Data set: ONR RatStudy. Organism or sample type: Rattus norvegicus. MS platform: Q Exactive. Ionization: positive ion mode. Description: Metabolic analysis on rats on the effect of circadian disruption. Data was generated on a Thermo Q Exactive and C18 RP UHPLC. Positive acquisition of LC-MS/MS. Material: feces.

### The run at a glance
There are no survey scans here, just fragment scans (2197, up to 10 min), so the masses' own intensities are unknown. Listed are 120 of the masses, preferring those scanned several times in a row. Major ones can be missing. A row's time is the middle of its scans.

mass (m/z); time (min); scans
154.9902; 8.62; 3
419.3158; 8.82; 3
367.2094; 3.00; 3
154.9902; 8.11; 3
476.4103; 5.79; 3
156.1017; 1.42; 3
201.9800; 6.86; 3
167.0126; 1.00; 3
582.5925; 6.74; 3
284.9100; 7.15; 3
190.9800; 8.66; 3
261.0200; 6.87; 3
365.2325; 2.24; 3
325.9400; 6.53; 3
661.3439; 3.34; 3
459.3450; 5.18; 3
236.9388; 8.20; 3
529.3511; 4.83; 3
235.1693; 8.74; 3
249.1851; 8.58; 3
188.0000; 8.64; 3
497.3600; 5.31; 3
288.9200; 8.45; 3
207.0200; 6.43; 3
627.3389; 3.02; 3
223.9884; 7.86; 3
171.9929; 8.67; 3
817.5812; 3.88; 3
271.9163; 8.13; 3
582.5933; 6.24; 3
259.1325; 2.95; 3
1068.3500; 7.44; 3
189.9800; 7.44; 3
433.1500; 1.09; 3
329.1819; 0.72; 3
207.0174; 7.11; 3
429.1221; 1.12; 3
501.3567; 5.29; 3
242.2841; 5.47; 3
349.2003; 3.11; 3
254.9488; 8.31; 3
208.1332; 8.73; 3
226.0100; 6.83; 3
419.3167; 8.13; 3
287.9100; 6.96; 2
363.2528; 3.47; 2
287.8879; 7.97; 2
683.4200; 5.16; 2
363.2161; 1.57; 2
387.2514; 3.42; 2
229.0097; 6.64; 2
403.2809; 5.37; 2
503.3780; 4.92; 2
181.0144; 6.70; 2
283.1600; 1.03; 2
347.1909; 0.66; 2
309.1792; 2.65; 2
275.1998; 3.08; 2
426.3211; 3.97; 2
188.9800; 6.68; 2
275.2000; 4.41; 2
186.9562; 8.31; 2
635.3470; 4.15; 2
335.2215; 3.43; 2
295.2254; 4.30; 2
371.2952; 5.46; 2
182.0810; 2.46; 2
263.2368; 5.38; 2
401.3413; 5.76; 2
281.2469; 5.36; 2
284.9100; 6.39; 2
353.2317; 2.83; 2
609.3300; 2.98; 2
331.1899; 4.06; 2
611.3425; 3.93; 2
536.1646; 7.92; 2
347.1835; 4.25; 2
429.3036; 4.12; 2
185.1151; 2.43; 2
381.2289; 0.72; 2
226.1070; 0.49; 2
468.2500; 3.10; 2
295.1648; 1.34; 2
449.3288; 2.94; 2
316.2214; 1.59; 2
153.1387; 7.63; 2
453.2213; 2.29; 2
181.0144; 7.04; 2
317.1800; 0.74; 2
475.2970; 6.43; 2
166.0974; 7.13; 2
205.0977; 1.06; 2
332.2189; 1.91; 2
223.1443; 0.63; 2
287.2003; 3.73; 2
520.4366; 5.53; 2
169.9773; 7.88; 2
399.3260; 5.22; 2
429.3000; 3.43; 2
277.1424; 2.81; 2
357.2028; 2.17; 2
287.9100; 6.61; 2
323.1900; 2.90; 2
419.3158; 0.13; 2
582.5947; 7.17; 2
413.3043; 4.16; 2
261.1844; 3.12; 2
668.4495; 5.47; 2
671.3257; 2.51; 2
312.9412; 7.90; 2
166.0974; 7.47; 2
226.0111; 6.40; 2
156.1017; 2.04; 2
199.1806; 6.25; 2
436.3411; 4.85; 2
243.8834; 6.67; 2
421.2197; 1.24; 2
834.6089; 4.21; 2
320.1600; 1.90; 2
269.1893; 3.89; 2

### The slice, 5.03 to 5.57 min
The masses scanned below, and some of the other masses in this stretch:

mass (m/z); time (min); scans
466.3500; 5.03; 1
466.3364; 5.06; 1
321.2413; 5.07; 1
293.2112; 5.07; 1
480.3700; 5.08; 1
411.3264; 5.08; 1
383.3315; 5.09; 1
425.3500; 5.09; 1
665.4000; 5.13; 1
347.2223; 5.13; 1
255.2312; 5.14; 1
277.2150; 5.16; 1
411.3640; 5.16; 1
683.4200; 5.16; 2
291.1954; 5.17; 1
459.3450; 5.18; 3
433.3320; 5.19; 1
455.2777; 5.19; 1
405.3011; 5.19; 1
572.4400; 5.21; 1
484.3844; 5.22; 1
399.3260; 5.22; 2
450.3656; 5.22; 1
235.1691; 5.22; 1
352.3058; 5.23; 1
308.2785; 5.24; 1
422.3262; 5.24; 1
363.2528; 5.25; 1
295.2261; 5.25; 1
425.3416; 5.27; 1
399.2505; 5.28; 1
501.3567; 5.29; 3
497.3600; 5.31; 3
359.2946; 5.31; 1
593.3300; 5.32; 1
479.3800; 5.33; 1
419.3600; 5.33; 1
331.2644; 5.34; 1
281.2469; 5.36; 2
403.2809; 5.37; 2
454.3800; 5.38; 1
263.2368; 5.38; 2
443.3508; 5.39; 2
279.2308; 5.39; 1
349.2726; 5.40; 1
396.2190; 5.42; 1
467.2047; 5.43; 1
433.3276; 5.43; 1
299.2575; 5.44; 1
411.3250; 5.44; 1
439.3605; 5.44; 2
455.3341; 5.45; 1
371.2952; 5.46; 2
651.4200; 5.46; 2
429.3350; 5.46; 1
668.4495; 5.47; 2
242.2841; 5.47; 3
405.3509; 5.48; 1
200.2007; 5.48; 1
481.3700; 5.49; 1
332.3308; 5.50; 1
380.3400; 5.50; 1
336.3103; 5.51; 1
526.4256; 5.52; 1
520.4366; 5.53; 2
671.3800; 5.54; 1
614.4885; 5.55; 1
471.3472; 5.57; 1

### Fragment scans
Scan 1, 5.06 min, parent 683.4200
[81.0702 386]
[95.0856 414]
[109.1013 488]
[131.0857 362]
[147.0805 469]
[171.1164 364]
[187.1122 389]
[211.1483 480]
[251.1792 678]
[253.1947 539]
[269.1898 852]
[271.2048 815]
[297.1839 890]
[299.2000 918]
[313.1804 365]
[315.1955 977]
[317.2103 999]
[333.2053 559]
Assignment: Formula candidates: C33H63O14+, score 0.40. By mass alone: 171.1164 C13H15+, 131.0857 C10H11+, 109.1013 C8H13+, 95.0856 C7H11+, 81.0702 C6H9+.

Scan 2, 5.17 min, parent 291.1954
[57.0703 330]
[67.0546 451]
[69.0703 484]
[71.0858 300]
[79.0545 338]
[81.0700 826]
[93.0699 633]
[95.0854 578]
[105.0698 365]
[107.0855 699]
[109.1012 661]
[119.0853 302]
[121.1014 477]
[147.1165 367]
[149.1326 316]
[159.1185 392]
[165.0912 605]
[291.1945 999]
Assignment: Level 3: related to FA 18:4, with +O -H2 (+13.9793 Da). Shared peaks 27, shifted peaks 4. So [M+H]+ of C18H26O3. Suggests CH2 oxidized to a carbonyl. The scaffold is a hypothesis.
Peaks: 57.0703 C4H9+; 67.0546 C5H7+; 69.0703 C5H9+; 71.0858 C5H11+; 79.0545 C6H7+; 81.0700 C6H9+; 93.0699 C7H9+ loss of C11H18O3; 95.0854 C7H11+ loss of C11H16O3; 105.0698 C8H9+ loss of C10H18O3; 107.0855 C8H11+ loss of C10H16O3; 109.1012 C8H13+ loss of C10H14O3; 119.0853 C9H11+ loss of C9H16O3; 147.1165 C11H15+ loss of C7H12O3; 149.1326 C11H17+ loss of C7H10O3; 165.0912 C10H13O2+ loss of C8H14O; 291.1945 C18H27O3+ precursor

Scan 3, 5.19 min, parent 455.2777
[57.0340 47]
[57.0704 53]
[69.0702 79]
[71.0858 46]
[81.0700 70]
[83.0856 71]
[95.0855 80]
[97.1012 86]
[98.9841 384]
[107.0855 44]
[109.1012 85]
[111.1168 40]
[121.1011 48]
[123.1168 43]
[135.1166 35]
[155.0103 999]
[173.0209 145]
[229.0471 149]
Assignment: Composition C21H44O8P+; not identified further. Confidence 0.98.
Peaks: 57.0340 C3H5O+; 57.0704 C4H9+; 69.0702 C5H9+; 71.0858 C5H11+; 81.0700 C6H9+; 83.0856 C6H11+; 95.0855 C7H11+; 97.1012 C7H13+; 98.9841 H4O4P+; 107.0855 C8H11+; 109.1012 C8H13+; 111.1168 C8H15+; 123.1168 C9H15+; 155.0103 C3H8O5P+; 173.0209 C3H10O6P+; 229.0471 C6H14O7P+

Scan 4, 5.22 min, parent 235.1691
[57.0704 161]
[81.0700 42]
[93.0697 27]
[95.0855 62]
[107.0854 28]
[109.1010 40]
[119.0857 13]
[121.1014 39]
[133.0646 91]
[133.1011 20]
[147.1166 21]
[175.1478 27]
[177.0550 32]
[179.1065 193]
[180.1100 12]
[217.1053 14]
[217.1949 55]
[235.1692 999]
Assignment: Composition C15H23O2+; not identified further. Confidence 1.00.
Peaks: 57.0704 C4H9+ loss of C11H14O2; 81.0700 C6H9+ loss of C9H14O2; 93.0697 C7H9+ loss of C8H14O2; 95.0855 C7H11+ loss of C8H12O2; 107.0854 C8H11+ loss of C7H12O2; 109.1010 C8H13+ loss of C7H10O2; 119.0857 C9H11+ loss of C6H12O2; 133.0646 C9H9O+ loss of C6H14O; 147.1166 C11H15+ loss of C4H8O2; 175.1478 C13H19+ loss of C2H4O2; 179.1065 C11H15O2+ loss of C4H8; 235.1692 C15H23O2+ precursor

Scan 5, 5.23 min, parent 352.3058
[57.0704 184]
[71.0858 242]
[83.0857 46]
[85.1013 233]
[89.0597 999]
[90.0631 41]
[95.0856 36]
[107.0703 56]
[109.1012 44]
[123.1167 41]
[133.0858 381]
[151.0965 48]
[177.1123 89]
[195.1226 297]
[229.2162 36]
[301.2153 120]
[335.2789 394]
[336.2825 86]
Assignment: Likely formula C18H38O5 ([M+NH4]+, ion C18H42NO5+). Confidence 0.95. Likely class: Organooxygen compounds.
Peaks: 57.0704 C4H9+; 71.0858 C5H11+; 83.0857 C6H11+; 85.1013 C6H13+; 107.0703 C4H11O3+; 109.1012 C8H13+; 123.1167 C9H15+; 151.0965 C6H15O4+; 195.1226 C8H19O5+ loss of C10H23N; 335.2789 C18H39O5+ loss of NH3
Structure candidates for C18H38O5 [M+NH4]+, most likely first: 0.37 2-[2-[2-(2-decoxyethoxy)ethoxy]ethoxy]ethanol, CCCCCCCCCCOCCOCCOCCOCCO; 0.05 2-[2-[2-[2-(8-methylnonoxy)ethoxy]ethoxy]ethoxy]ethanol, CC(C)CCCCCCCOCCOCCOCCOCCO; 0.58 other

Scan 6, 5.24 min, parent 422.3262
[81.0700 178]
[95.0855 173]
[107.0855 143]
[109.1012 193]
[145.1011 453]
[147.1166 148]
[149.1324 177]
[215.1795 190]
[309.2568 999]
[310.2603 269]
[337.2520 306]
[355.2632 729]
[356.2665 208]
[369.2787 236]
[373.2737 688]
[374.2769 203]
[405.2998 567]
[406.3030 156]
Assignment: Composition C25H44NO4+; not identified further. Confidence 1.00.
Peaks: 81.0700 C6H9+; 95.0855 C7H11+; 107.0855 C8H11+; 109.1012 C8H13+; 145.1011 C11H13+; 147.1166 C11H15+; 149.1324 C11H17+; 215.1795 C16H23+; 309.2568 C23H33+; 337.2520 C24H33O+; 355.2632 C24H35O2+; 369.2787 C25H37O2+ loss of 2 H2O + NH3; 373.2737 C24H37O3+; 405.2998 C25H41O4+ loss of NH3

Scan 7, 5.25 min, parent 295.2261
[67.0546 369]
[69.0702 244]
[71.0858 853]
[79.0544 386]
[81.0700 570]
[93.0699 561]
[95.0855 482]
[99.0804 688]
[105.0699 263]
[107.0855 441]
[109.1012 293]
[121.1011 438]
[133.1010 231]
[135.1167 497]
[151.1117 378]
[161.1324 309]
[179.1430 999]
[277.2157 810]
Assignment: [M+H]+ of FA 18:3;O, C18H30O3; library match, given at the level the spectrum supports.
Peaks: 67.0546 C5H7+; 69.0702 C5H9+; 71.0858 C5H11+; 79.0544 C6H7+; 81.0700 C6H9+; 93.0699 C7H9+; 95.0855 C7H11+; 99.0804 C6H11O+ loss of C12H20O2; 105.0699 C8H9+ loss of C10H22O3; 107.0855 C8H11+ loss of C10H20O3; 109.1012 C8H13+ loss of C10H18O3; 135.1167 C10H15+ loss of C8H16O3; 151.1117 C10H15O+ loss of C8H16O2; 161.1324 C12H17+ loss of C6H14O3; 179.1430 C12H19O+ loss of C6H12O2; 277.2157 C18H29O2+ loss of H2O

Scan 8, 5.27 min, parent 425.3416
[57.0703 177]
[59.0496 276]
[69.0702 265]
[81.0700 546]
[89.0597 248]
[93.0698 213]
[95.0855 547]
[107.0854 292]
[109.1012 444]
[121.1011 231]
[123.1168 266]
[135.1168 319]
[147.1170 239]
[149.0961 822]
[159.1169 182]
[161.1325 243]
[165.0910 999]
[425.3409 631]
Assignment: Likely formula C29H44O2 ([M+H]+, ion C29H45O2+). Confidence 0.84.
Peaks: 57.0703 C4H9+; 59.0496 C3H7O+; 69.0702 C5H9+; 81.0700 C6H9+; 93.0698 C7H9+; 95.0855 C7H11+; 107.0854 C8H11+; 109.1012 C8H13+; 123.1168 C9H15+; 135.1168 C10H15+; 147.1170 C11H15+; 149.0961 C10H13O+; 159.1169 C12H15+; 161.1325 C12H17+; 165.0910 C10H13O2+; 425.3409 C29H45O2+ precursor
Structure candidates, most likely first: 0.50 alpha-Tocotrienol, CC(C)=CCCC(C)=CCCC(C)=CCCC1(C)CCc2c(C)c(O)c(C)c(C)c2O1 as [M+H]+; 0.07 C=C(CCC=C(C)CCC=C(C)CCC=C(C)C)CCc1c(C)c(O)c(C)c(C)c1O as [M+H]+; 0.05 CC(C)=CCCC(C)=CCCC(C)=CCCC(C)(O)CCc1c(C)c(O)c(C)c(C)c1O as [M+H-H2O]+; 0.04 C=CC(=C(C)CCC=C(C)CCCC(C)C)C1(C)CCc2c(C)c(O)c(C)c(C)c2O1 as [M+H]+; 0.04 CC(C)=CCCC(C)=CCCC(C)=CCCC(C)(O)CCc1c(C)c(C)c(O)c(O)c1C as [M+H-H2O]+; 0.30 other

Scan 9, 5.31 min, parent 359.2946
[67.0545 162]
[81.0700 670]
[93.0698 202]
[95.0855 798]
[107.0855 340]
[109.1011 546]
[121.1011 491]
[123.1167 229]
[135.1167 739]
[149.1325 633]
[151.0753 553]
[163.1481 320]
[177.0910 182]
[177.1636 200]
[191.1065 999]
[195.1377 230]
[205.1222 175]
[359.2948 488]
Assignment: Composition C24H39O2+; not identified further. Confidence 1.00.
Peaks: 67.0545 C5H7+; 81.0700 C6H9+; 93.0698 C7H9+; 95.0855 C7H11+; 107.0855 C8H11+; 109.1011 C8H13+; 123.1167 C9H15+; 135.1167 C10H15+; 149.1325 C11H17+; 151.0753 C9H11O2+; 163.1481 C12H19+ loss of C12H20O2; 177.0910 C11H13O2+ loss of C13H26; 177.1636 C13H21+ loss of C11H18O2; 191.1065 C12H15O2+ loss of C12H24; 195.1377 C12H19O2+ loss of C12H20; 205.1222 C13H17O2+ loss of C11H22; 359.2948 C24H39O2+ precursor

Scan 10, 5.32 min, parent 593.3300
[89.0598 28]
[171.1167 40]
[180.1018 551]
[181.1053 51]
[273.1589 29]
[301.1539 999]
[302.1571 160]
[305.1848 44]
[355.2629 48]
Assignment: Likely formula C33H44N4O6 ([M+H]+, ion C33H45N4O6+). Confidence 0.98. Likely class: Tetrapyrroles and derivatives.
Peaks: 171.1167 C13H15+; 180.1018 C10H14NO2+; 301.1539 C17H21N2O3+; 305.1848 C17H25N2O3+; 355.2629 C24H35O2+
Structure candidates for C33H44N4O6 [M+H]+, most likely first: 0.45 Urobilinogen, CCC1=C(C)C(Cc2[nH]c(Cc3[nH]c(CC4NC(=O)C(C)=C4CC)c(C)c3CCC(=O)O)c(CCC(=O)O)c2C)NC1=O; 0.55 other

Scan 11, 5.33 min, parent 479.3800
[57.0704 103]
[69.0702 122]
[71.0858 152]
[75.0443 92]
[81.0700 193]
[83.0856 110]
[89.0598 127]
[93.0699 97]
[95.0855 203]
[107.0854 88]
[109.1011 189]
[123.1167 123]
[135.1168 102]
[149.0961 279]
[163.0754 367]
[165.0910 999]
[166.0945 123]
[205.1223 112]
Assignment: By mass alone: 135.1168 C10H15+, 123.1167 C9H15+, 109.1011 C8H13+, 107.0854 C8H11+, 95.0855 C7H11+, 93.0699 C7H9+, 89.0598 C4H9O2+, 83.0856 C6H11+, 81.0700 C6H9+, 75.0443 C3H7O2+, 71.0858 C5H11+, 69.0702 C5H9+, 57.0704 C4H9+.

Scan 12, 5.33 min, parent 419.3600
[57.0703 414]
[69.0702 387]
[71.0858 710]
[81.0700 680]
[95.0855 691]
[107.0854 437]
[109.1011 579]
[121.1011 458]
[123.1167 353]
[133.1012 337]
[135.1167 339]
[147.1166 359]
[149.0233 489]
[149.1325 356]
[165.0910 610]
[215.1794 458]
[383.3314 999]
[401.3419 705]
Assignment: By mass alone: 149.1325 C11H17+, 147.1166 C11H15+, 135.1167 C10H15+, 123.1167 C9H15+, 109.1011 C8H13+, 107.0854 C8H11+, 95.0855 C7H11+, 81.0700 C6H9+, 71.0858 C5H11+, 69.0702 C5H9+, 57.0703 C4H9+.

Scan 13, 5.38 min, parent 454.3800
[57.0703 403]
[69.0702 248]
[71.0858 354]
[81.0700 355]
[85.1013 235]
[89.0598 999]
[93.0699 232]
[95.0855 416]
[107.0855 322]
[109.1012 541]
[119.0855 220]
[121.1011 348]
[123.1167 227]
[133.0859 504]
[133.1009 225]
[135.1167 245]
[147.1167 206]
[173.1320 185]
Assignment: By mass alone: 173.1320 C13H17+, 147.1167 C11H15+, 135.1167 C10H15+, 123.1167 C9H15+, 119.0855 C9H11+, 109.1012 C8H13+, 107.0855 C8H11+, 95.0855 C7H11+, 93.0699 C7H9+, 89.0598 C4H9O2+, 85.1013 C6H13+, 81.0700 C6H9+, 71.0858 C5H11+, 69.0702 C5H9+, 57.0703 C4H9+.

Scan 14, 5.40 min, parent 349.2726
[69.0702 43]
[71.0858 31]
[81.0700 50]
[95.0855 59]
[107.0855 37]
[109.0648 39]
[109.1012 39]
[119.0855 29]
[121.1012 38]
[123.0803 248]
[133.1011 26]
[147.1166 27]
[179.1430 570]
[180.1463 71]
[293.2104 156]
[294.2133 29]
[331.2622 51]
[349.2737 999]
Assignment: Likely formula C22H36O3 ([M+H]+, ion C22H37O3+). Confidence 0.79.
Peaks: 69.0702 C5H9+; 71.0858 C5H11+; 81.0700 C6H9+; 95.0855 C7H11+; 107.0855 C8H11+; 109.0648 C7H9O+; 109.1012 C8H13+; 119.0855 C9H11+; 123.0803 C8H11O+; 147.1166 C11H15+; 179.1430 C12H19O+ loss of C10H18O2; 293.2104 C18H29O3+ loss of C4H8; 331.2622 C22H35O2+ loss of H2O; 349.2737 C22H37O3+ precursor
Structure candidates for C22H36O3 [M+H]+, most likely first: 0.41 CCCC=Cc1oc(CCCCCCCCCCC(=O)O)c(C)c1C; 0.59 other

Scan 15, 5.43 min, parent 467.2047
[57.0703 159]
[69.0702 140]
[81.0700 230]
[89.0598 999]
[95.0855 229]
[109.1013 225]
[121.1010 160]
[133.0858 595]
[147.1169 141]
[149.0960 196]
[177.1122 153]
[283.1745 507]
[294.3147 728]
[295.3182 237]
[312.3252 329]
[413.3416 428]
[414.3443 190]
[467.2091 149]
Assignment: Ion formula probably C25H32NaO7+. This ion alone may not settle the call. Confidence 0.68.
Peaks: 57.0703 C4H9+; 69.0702 C5H9+; 81.0700 C6H9+; 95.0855 C7H11+; 109.1013 C8H13+; 147.1169 C11H15+; 149.0960 C10H13O+; 467.2091 C25H32NaO7+ precursor

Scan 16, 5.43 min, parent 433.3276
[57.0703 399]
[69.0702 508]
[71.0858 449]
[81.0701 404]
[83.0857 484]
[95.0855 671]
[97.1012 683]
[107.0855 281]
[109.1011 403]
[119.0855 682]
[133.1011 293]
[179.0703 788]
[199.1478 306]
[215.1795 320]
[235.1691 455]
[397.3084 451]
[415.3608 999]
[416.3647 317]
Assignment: Losses from the precursor: 2 H2O to 397.3084. By mass alone: 119.0855 C9H11+, 109.1011 C8H13+, 107.0855 C8H11+, 97.1012 C7H13+, 95.0855 C7H11+, 83.0857 C6H11+, 81.0701 C6H9+, 71.0858 C5H11+, 69.0702 C5H9+, 57.0703 C4H9+.

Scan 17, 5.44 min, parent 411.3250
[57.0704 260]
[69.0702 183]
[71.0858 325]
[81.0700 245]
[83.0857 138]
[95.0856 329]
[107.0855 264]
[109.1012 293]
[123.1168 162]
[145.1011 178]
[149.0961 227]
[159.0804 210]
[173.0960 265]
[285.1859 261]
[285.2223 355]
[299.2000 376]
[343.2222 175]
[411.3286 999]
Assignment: By mass alone: 145.1011 C11H13+, 123.1168 C9H15+, 109.1012 C8H13+, 107.0855 C8H11+, 95.0856 C7H11+, 83.0857 C6H11+, 81.0700 C6H9+, 71.0858 C5H11+, 69.0702 C5H9+, 57.0704 C4H9+.

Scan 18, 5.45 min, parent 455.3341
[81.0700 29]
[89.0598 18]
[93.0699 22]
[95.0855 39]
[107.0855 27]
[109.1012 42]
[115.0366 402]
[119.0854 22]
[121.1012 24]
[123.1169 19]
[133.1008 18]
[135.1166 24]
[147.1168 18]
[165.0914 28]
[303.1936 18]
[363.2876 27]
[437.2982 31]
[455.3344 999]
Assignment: Ion formula probably C24H48NaO6+. This scan alone may not settle the call. Confidence 0.72.
Peaks: 81.0700 C6H9+; 93.0699 C7H9+; 95.0855 C7H11+; 107.0855 C8H11+; 109.1012 C8H13+; 115.0366 C3H8NaO3+; 119.0854 C9H11+; 123.1169 C9H15+; 135.1166 C10H15+; 147.1168 C11H15+; 165.0914 C10H13O2+; 455.3344 C24H48NaO6+ precursor

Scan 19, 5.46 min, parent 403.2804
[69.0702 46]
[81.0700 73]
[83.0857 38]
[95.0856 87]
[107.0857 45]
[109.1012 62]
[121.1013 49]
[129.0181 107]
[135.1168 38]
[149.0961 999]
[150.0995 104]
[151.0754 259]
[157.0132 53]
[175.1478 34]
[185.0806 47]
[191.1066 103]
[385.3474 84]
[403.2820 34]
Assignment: Formula candidates: C20H39N2O6+, score 0.89. The first would be C20H38N2O6 as [M+H]+. Under C20H39N2O6+: fragment formulas: 191.1066 C12H15O2+, 185.0806 C9H13O4+, 157.0132 C6H5O5+, 151.0754 C9H11O2+, 149.0961 C10H13O+, 129.0181 C5H5O4+, 109.1012 C8H13+, 107.0857 C8H11+, 95.0856 C7H11+, 81.0700 C6H9+, 69.0702 C5H9+.

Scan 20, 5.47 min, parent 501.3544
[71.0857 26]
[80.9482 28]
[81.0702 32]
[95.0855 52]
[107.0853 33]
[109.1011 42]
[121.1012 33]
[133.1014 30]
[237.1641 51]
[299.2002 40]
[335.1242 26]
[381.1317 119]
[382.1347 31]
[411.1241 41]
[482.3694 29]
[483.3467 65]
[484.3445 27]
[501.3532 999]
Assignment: By mass alone: 109.1011 C8H13+, 107.0853 C8H11+, 95.0855 C7H11+, 81.0702 C6H9+, 71.0857 C5H11+.

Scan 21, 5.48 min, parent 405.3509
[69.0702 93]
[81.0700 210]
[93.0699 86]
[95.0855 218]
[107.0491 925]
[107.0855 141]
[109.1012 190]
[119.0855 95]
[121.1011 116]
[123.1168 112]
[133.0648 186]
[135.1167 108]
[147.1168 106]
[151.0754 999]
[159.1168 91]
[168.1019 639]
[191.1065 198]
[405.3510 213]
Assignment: Composition C30H45+; not identified further. This scan alone may not settle the call. Much of the strong signal is not assigned to this ion.

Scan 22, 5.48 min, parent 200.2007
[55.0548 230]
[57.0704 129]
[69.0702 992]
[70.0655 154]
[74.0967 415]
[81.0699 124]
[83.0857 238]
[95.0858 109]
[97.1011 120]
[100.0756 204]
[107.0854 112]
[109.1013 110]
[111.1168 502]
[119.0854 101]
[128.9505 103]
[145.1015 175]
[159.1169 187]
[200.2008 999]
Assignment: Likely formula C12H25NO ([M+H]+, ion C12H26NO+). Confidence 0.90.
Peaks: 55.0548 C4H7+ loss of C8H19NO; 57.0704 C4H9+ loss of C8H17NO; 69.0702 C5H9+ loss of C7H17NO; 70.0655 C4H8N+ loss of C8H18O; 74.0967 C4H12N+ loss of C8H14O; 81.0699 C6H9+; 83.0857 C6H11+ loss of C6H15NO; 95.0858 C7H11+; 97.1011 C7H13+ loss of C5H13NO; 100.0756 C5H10NO+ loss of C7H16; 107.0854 C8H11+; 109.1013 C8H13+; 111.1168 C8H15+ loss of C4H11NO; 200.2008 C12H26NO+ precursor

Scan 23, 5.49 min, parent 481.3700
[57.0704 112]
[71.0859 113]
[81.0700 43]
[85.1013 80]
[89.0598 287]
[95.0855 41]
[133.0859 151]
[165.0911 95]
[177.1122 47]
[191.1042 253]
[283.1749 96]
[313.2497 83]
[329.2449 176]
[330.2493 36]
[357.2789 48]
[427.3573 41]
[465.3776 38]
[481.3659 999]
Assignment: By mass alone: 95.0855 C7H11+, 89.0598 C4H9O2+, 85.1013 C6H13+, 81.0700 C6H9+, 71.0859 C5H11+, 57.0704 C4H9+.

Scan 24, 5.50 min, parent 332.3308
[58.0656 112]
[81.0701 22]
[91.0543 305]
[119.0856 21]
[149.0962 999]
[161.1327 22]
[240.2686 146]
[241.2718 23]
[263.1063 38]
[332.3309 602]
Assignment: Likely Benzyl-dimethyl-tetradecylammonium, CCCCCCCCCCCCCC[N+](C)(C)Cc1ccccc1 or a close isomer (C23H42N, [M]+).

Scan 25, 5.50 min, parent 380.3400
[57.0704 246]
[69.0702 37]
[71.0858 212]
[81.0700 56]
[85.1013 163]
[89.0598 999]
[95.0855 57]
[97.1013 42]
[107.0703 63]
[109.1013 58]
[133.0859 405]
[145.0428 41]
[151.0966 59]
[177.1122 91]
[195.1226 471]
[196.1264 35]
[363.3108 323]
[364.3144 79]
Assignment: Likely 3,6,9,12-Tetraoxatetracosan-1-ol, CCCCCCCCCCCCOCCOCCOCCOCCO or a close isomer (C20H42O5, [M+NH4]+). Confidence 0.78. Likely class: Organooxygen compounds.
Peaks: 57.0704 C4H9+; 71.0858 C5H11+; 81.0700 C6H9+; 85.1013 C6H13+; 95.0855 C7H11+; 97.1013 C7H13+; 107.0703 C4H11O3+; 109.1013 C8H13+; 151.0966 C6H15O4+; 195.1226 C8H19O5+ loss of C12H27N; 363.3108 C20H43O5+ loss of NH3

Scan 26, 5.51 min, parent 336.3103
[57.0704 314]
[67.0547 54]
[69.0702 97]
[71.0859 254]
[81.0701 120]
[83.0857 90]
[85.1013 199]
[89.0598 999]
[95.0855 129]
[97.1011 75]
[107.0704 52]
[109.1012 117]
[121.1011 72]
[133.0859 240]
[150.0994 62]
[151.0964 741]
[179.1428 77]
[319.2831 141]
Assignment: Likely Triethylene Glycol Monododecyl Ether, CCCCCCCCCCCCOCCOCCOCCO or a close isomer (C18H38O4, [M+NH4]+). Confidence 0.77.
Peaks: 57.0704 C4H9+; 67.0547 C5H7+; 69.0702 C5H9+; 71.0859 C5H11+; 81.0701 C6H9+; 83.0857 C6H11+; 85.1013 C6H13+; 95.0855 C7H11+; 97.1011 C7H13+; 107.0704 C4H11O3+; 109.1012 C8H13+; 151.0964 C6H15O4+ loss of C12H27N; 179.1428 C12H19O+; 319.2831 C18H39O4+ loss of NH3

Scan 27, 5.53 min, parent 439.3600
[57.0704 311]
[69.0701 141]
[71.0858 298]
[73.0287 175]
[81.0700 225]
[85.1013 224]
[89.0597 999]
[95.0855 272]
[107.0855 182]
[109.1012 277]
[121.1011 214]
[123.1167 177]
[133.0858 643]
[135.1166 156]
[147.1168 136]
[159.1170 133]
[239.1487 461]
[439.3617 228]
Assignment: Composition C30H47O2+; not identified further. Confidence 0.96.
Peaks: 57.0704 C4H9+; 69.0701 C5H9+; 71.0858 C5H11+; 73.0287 C3H5O2+; 81.0700 C6H9+; 85.1013 C6H13+; 95.0855 C7H11+; 107.0855 C8H11+; 109.1012 C8H13+; 123.1167 C9H15+; 135.1166 C10H15+; 147.1168 C11H15+; 159.1170 C12H15+; 439.3617 C30H47O2+ precursor

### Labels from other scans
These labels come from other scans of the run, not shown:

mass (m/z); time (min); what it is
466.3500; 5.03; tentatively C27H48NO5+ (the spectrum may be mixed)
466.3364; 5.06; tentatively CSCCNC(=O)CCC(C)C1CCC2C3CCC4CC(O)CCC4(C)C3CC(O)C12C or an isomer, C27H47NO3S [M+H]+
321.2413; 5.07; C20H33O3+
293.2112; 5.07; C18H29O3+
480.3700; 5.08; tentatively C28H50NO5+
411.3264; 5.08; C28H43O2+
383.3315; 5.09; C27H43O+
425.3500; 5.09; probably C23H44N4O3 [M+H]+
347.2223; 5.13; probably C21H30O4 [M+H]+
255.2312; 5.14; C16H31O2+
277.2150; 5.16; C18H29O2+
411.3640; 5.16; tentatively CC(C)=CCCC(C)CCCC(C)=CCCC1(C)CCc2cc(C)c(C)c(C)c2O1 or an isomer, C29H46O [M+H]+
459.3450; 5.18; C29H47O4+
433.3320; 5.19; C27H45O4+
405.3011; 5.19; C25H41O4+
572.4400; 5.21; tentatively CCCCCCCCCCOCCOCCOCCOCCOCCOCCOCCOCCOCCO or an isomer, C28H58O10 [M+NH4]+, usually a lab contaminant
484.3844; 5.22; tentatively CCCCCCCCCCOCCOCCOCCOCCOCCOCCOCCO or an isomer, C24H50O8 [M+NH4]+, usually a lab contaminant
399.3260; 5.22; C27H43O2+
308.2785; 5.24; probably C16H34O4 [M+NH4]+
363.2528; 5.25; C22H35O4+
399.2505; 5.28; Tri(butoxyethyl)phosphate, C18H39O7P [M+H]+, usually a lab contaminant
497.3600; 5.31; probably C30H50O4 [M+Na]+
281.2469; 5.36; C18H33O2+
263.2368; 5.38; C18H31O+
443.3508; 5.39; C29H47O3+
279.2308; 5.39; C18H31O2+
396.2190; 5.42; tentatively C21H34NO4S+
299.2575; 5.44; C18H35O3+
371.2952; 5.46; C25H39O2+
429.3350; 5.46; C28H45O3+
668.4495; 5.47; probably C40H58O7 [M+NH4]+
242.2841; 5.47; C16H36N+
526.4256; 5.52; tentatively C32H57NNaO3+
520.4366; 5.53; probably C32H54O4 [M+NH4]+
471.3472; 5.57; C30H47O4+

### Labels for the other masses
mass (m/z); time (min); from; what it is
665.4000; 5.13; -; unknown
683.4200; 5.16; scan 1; unknown
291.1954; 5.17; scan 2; probably C18H26O3 [M+H]+
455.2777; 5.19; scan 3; C21H44O8P+
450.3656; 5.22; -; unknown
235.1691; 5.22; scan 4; C15H23O2+
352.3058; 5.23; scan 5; probably C18H38O5 [M+NH4]+
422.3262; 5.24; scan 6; C25H44NO4+
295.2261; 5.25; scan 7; putatively FA 18:3;O, C18H30O3 [M+H]+
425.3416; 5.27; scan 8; probably C29H44O2 [M+H]+
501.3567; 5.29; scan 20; unknown
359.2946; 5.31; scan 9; C24H39O2+
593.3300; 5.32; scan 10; probably C33H44N4O6 [M+H]+
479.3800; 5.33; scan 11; unknown
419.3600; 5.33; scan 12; unknown
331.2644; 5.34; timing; probably [M+H-H2O]+ of the molecule that gives 349.2726 (C22H36O3)
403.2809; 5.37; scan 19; unknown
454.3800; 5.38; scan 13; unknown
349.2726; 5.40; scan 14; probably C22H36O3 [M+H]+
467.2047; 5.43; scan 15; tentatively C25H32NaO7+
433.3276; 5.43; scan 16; unknown
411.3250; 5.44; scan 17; unknown
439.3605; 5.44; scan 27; C30H47O2+
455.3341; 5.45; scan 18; tentatively C24H48NaO6+
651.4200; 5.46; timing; probably [M+H]+ of the molecule that gives 668.4495 (C40H58O7)
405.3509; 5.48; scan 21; probably C30H45+ (the spectrum may be mixed)
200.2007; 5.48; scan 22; probably C12H25NO [M+H]+
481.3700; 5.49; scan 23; unknown
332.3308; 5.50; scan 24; likely Benzyl-dimethyl-tetradecylammonium or an isomer, C23H42N [M]+, usually a lab contaminant
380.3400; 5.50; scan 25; likely 3,6,9,12-Tetraoxatetracosan-1-ol or an isomer, C20H42O5 [M+NH4]+, usually a lab contaminant
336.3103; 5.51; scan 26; likely Triethylene Glycol Monododecyl Ether or an isomer, C18H38O4 [M+NH4]+, usually a lab contaminant
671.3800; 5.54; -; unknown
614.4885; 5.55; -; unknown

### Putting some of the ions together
- At 5.40 min, 2 masses probably come from one molecule, C22H36O3: 349.2726 [M+H]+ and 331.2644 [M+H-H2O]+.
- At 5.47 min, 2 masses probably come from one molecule, C40H58O7: 668.4495 [M+NH4]+ and 651.4200 [M+H]+.